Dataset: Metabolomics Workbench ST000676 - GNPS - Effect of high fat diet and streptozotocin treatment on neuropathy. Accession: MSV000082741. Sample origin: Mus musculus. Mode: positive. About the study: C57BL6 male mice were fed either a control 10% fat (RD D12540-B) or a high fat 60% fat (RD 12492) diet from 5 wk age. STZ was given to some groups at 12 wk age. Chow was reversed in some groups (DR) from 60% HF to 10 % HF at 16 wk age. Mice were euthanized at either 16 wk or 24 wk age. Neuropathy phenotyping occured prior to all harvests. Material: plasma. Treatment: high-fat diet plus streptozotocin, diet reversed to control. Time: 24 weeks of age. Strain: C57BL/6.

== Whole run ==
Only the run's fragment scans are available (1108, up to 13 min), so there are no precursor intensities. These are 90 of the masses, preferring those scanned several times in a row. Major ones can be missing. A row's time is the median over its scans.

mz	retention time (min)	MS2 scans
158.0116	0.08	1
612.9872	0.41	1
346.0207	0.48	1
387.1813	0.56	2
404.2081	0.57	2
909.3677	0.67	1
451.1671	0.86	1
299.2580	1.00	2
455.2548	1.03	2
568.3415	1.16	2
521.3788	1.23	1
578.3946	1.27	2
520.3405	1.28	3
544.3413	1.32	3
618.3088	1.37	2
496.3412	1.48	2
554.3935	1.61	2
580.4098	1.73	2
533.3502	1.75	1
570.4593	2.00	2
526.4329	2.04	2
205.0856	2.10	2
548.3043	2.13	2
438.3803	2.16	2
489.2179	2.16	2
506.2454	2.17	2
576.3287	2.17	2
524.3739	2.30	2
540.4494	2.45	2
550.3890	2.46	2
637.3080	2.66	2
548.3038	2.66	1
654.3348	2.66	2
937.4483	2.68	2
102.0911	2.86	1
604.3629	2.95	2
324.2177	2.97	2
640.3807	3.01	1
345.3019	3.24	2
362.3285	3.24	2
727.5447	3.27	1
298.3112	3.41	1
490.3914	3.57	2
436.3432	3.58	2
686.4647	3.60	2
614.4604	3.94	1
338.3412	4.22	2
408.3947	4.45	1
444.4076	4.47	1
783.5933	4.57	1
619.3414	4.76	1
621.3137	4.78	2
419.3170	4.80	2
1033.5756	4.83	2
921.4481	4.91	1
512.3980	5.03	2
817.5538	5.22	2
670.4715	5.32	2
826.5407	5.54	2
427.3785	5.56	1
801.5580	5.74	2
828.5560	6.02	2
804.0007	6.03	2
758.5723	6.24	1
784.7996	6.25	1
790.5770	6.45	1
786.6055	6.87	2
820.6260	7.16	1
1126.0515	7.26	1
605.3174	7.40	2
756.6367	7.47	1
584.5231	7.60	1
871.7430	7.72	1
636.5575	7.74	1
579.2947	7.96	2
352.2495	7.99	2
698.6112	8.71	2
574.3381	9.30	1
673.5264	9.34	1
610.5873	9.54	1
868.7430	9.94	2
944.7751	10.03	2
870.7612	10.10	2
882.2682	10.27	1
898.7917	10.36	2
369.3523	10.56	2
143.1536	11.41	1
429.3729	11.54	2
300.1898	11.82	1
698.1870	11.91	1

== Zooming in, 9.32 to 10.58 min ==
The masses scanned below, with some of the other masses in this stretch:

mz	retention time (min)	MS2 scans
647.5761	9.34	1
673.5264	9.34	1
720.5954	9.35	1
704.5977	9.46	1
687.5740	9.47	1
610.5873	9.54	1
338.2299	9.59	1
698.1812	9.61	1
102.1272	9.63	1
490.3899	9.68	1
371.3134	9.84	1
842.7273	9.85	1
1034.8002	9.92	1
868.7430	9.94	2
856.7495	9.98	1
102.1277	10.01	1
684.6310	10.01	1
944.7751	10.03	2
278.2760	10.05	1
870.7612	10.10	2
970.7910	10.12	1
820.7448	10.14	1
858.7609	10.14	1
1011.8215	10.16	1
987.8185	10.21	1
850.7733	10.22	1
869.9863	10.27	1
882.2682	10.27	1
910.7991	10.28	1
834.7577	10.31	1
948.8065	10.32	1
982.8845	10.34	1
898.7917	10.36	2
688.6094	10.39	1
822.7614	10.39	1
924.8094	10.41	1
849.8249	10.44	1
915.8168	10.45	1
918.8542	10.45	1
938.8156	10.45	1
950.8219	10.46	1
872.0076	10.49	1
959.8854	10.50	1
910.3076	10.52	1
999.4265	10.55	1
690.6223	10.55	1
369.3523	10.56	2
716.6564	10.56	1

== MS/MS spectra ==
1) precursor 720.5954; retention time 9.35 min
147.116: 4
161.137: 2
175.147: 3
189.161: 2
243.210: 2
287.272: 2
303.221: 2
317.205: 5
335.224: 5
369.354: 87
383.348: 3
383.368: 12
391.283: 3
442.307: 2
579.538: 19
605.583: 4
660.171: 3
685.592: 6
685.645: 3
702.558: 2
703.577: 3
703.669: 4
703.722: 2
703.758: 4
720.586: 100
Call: Composition C47H78NO4+; not identified further. Class: Steroids and steroid derivatives.
Peak assignments: 720.586: C47H78NO4+ (precursor); 383.368: C28H47+; 369.354: C27H45+; 147.116: C11H15+

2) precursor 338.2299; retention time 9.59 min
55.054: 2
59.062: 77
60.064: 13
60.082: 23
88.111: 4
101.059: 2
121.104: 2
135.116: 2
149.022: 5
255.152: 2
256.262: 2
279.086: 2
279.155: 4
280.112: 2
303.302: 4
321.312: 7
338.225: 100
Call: Fragments with one fitting formula: 88.111 C5H14N+, 60.082 C3H10N+. No confident formula. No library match.

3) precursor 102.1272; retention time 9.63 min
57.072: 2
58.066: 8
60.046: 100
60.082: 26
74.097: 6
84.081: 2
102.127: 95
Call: Tentative composition C6H16N+. Much of the strong signal is not assigned to this ion.

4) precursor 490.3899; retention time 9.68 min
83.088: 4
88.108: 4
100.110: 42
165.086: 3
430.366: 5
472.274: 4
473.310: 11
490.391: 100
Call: Ion C30H52NO4+, likely [M+H]+ of C30H51NO4; structure open. A better scan would help confirm this.
Peak assignments: 490.391: C30H52NO4+ (precursor); 430.366: C28H48NO2+ (C2H4O2 lost); 100.110: C6H14N+

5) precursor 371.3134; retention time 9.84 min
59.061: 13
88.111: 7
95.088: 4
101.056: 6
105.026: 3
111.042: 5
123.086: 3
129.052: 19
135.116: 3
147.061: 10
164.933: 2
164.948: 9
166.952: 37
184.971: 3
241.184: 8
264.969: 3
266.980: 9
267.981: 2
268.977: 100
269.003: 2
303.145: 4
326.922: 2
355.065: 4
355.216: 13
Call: Fragments with one fitting formula: 88.111 C5H14N+, 59.061 C2H7N2+. No confident formula. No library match.

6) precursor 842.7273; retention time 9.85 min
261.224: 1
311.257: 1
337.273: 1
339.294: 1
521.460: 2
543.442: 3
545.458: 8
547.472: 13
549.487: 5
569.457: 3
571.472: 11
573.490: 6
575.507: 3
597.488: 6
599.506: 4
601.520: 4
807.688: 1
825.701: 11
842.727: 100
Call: Composition C53H96NO6+; not identified further. Class: Glycerolipids.
Peak assignments: 842.727: C53H96NO6+ (precursor); 825.701: C53H93O6+ (NH3 lost); 807.688: C53H91O5+ (H2O + NH3 lost); 601.520: C39H69O4+; 599.506: C39H67O4+; 597.488: C39H65O4+; 573.490: C37H65O4+; 571.472: C37H63O4+; 569.457: C37H61O4+; 549.487: C35H65O4+; 547.472: C35H63O4+; 545.458: C35H61O4+; 543.442: C35H59O4+; 337.273: C21H37O3+; 311.257: C19H35O3+

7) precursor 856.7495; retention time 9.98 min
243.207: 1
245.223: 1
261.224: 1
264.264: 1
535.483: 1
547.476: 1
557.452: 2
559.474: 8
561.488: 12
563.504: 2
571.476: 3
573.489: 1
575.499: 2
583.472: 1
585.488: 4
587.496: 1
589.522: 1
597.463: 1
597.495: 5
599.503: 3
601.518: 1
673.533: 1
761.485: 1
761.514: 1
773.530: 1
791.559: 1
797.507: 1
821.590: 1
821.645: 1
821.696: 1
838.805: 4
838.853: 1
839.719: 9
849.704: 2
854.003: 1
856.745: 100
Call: Tentative composition C54H98NO6+. Class: Glycerolipids. A better scan would help confirm this.
Peak assignments: 856.745: C54H98NO6+ (precursor); 821.696: C54H93O5+ (H2O + NH3 lost); 673.533: C42H73O6+; 601.518: C39H69O4+; 599.503: C39H67O4+; 589.522: C38H69O4+; 585.488: C38H65O4+; 583.472: C38H63O4+; 575.499: C37H67O4+; 573.489: C37H65O4+; 563.504: C36H67O4+; 561.488: C36H65O4+; 559.474: C36H63O4+; 557.452: C36H61O4+; 535.483: C38H63O+

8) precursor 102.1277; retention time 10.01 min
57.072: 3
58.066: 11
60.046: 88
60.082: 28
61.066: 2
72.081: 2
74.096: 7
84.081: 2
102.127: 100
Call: Ion C6H16N+, likely [M+H]+ of C6H15N; structure open.

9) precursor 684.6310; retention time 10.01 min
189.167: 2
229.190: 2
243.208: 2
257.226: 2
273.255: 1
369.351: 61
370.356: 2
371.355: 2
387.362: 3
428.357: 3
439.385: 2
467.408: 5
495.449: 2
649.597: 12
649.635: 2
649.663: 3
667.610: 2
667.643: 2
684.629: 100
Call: Ion C45H82NO3+, likely [M+NH4]+ of C45H78O3; structure open.
Peak assignments: 684.629: C45H82NO3+ (precursor); 387.362: C27H47O+; 369.351: C27H45+

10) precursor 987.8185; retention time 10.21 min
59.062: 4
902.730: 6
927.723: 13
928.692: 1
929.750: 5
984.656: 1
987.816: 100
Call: A weak lead: PS O-50:2, C56H108NO9P, [M+NH4]+. A better scan would help confirm this.
Peak assignments: 987.816: C56H112N2O9P+ (precursor); 929.750: C54H106O9P+ (C2H6N2 lost); 902.730: C55H101NO6P+

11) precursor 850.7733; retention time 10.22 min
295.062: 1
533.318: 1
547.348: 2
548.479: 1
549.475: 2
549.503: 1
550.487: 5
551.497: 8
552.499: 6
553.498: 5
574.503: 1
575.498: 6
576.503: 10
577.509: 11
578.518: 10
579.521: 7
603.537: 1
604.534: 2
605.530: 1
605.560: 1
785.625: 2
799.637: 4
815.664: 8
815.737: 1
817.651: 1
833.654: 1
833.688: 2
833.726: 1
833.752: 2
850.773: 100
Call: Tentative composition C53H102NO6+. The selected precursor is its M+2 isotope peak.

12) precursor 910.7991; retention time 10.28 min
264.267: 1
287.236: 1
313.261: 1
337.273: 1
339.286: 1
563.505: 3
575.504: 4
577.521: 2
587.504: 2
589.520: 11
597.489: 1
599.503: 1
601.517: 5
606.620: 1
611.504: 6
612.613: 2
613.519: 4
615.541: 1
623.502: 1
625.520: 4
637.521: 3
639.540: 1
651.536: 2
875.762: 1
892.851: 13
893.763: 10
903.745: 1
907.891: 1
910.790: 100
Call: Composition C58H104NO6+; not identified further.
Peak assignments: 910.790: C58H104NO6+ (precursor); 893.763: C58H101O6+ (NH3 lost); 651.536: C43H71O4+; 637.521: C42H69O4+; 625.520: C41H69O4+; 623.502: C41H67O4+; 613.519: C40H69O4+; 611.504: C40H67O4+; 606.620: C40H80NO2+; 601.517: C39H69O4+; 597.489: C39H65O4+; 589.520: C38H69O4+; 587.504: C38H67O4+; 577.521: C37H69O4+; 575.504: C37H67O4+; 563.505: C36H67O4+; 339.286: C21H39O3+; 287.236: C20H31O+; 264.267: C18H34N+

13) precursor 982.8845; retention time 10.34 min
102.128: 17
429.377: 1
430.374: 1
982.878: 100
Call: Tentative composition C63H116NO6+. Class: Glycerolipids.

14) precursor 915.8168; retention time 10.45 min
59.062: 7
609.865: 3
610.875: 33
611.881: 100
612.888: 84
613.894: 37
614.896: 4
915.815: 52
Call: Composition C57H107N2O6+; not identified further. Another ion of the same compound would help confirm this. Much of the strong signal is not assigned to this ion.

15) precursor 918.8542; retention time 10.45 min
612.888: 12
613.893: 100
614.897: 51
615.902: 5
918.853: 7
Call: Tentative composition C58H112NO6+. A better scan would help confirm this. Much of the strong signal is not assigned to this ion.

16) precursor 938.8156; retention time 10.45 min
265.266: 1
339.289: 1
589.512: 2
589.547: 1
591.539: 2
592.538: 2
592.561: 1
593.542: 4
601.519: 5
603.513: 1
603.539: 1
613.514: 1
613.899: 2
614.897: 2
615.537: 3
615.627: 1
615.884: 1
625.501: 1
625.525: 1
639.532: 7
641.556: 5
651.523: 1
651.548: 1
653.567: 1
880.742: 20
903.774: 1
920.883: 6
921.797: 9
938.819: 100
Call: Tentative composition C60H108NO6+. Class: Glycerolipids.
Peak assignments: 938.819: C60H108NO6+ (precursor); 880.742: C56H98NO6+ (C4H10 lost); 653.567: C40H77O6+; 651.548: C40H75O6+; 639.532: C42H71O4+; 615.537: C40H71O4+; 613.514: C40H69O4+; 601.519: C39H69O4+; 592.561: C38H74NO3+; 592.538: C41H70NO+; 589.512: C38H69O4+

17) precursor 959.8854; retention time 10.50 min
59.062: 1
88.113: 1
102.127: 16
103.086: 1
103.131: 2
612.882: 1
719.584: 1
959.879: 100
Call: Composition C61H116NO6+; not identified further. The selected precursor is its M+1 isotope peak.

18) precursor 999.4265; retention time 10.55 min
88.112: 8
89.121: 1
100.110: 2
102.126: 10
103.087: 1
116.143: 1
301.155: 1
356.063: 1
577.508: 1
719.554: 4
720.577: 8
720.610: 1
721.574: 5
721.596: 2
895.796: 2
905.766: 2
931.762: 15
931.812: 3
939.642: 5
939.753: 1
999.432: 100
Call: Fragments with one fitting formula: 116.143 C7H18N+, 102.126 C6H16N+, 100.110 C6H14N+, 88.112 C5H14N+. No confident formula. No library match.

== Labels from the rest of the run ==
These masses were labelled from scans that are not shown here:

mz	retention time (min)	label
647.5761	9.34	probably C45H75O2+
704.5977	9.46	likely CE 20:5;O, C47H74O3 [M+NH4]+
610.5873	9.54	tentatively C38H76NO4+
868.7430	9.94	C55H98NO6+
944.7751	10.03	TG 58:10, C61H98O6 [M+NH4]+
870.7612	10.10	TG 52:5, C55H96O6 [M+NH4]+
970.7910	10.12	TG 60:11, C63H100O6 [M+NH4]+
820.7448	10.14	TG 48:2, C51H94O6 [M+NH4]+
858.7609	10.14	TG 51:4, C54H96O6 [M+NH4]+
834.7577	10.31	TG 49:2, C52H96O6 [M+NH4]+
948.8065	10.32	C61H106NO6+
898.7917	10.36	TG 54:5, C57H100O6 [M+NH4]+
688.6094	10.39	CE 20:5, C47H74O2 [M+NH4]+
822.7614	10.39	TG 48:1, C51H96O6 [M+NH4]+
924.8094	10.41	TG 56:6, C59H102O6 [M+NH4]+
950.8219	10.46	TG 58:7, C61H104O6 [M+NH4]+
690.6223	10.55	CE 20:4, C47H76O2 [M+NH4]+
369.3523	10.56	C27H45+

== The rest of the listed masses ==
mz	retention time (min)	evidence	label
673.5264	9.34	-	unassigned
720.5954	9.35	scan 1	C47H78NO4+
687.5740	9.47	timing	probably [M+H]+ of the molecule that gives 704.5977 (likely CE 20:5;O)
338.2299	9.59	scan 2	unassigned
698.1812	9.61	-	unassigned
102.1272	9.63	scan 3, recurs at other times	tentatively C6H16N+ (the spectrum may be mixed) (perhaps background, or a peak's tail)
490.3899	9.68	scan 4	probably C30H51NO4 [M+H]+
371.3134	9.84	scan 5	unassigned
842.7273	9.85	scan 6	C53H96NO6+
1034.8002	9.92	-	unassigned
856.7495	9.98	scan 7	tentatively C54H98NO6+
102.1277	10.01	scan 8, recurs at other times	probably C6H15N [M+H]+ (perhaps background, or a peak's tail)
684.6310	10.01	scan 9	probably C45H78O3 [M+NH4]+
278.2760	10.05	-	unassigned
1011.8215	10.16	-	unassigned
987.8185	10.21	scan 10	tentatively PS O-50:2, C56H108NO9P [M+NH4]+
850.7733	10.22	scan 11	perhaps an isotope peak of C53H102NO6+
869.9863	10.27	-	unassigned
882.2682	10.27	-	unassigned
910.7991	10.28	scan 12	C58H104NO6+
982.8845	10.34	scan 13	tentatively C63H116NO6+
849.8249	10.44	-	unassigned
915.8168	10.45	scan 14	probably C57H107N2O6+ (the spectrum may be mixed)
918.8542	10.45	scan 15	tentatively C58H112NO6+ (the spectrum may be mixed)
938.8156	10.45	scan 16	tentatively C60H108NO6+
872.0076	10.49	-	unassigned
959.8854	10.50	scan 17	perhaps an isotope peak of C61H116NO6+
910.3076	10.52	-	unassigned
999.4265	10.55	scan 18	unassigned
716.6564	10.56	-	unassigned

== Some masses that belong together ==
- At 9.46 min, 2 masses probably come from one molecule, likely CE 20:5;O (C47H74O3): 704.5977 [M+NH4]+ and 687.5740 [M+H]+.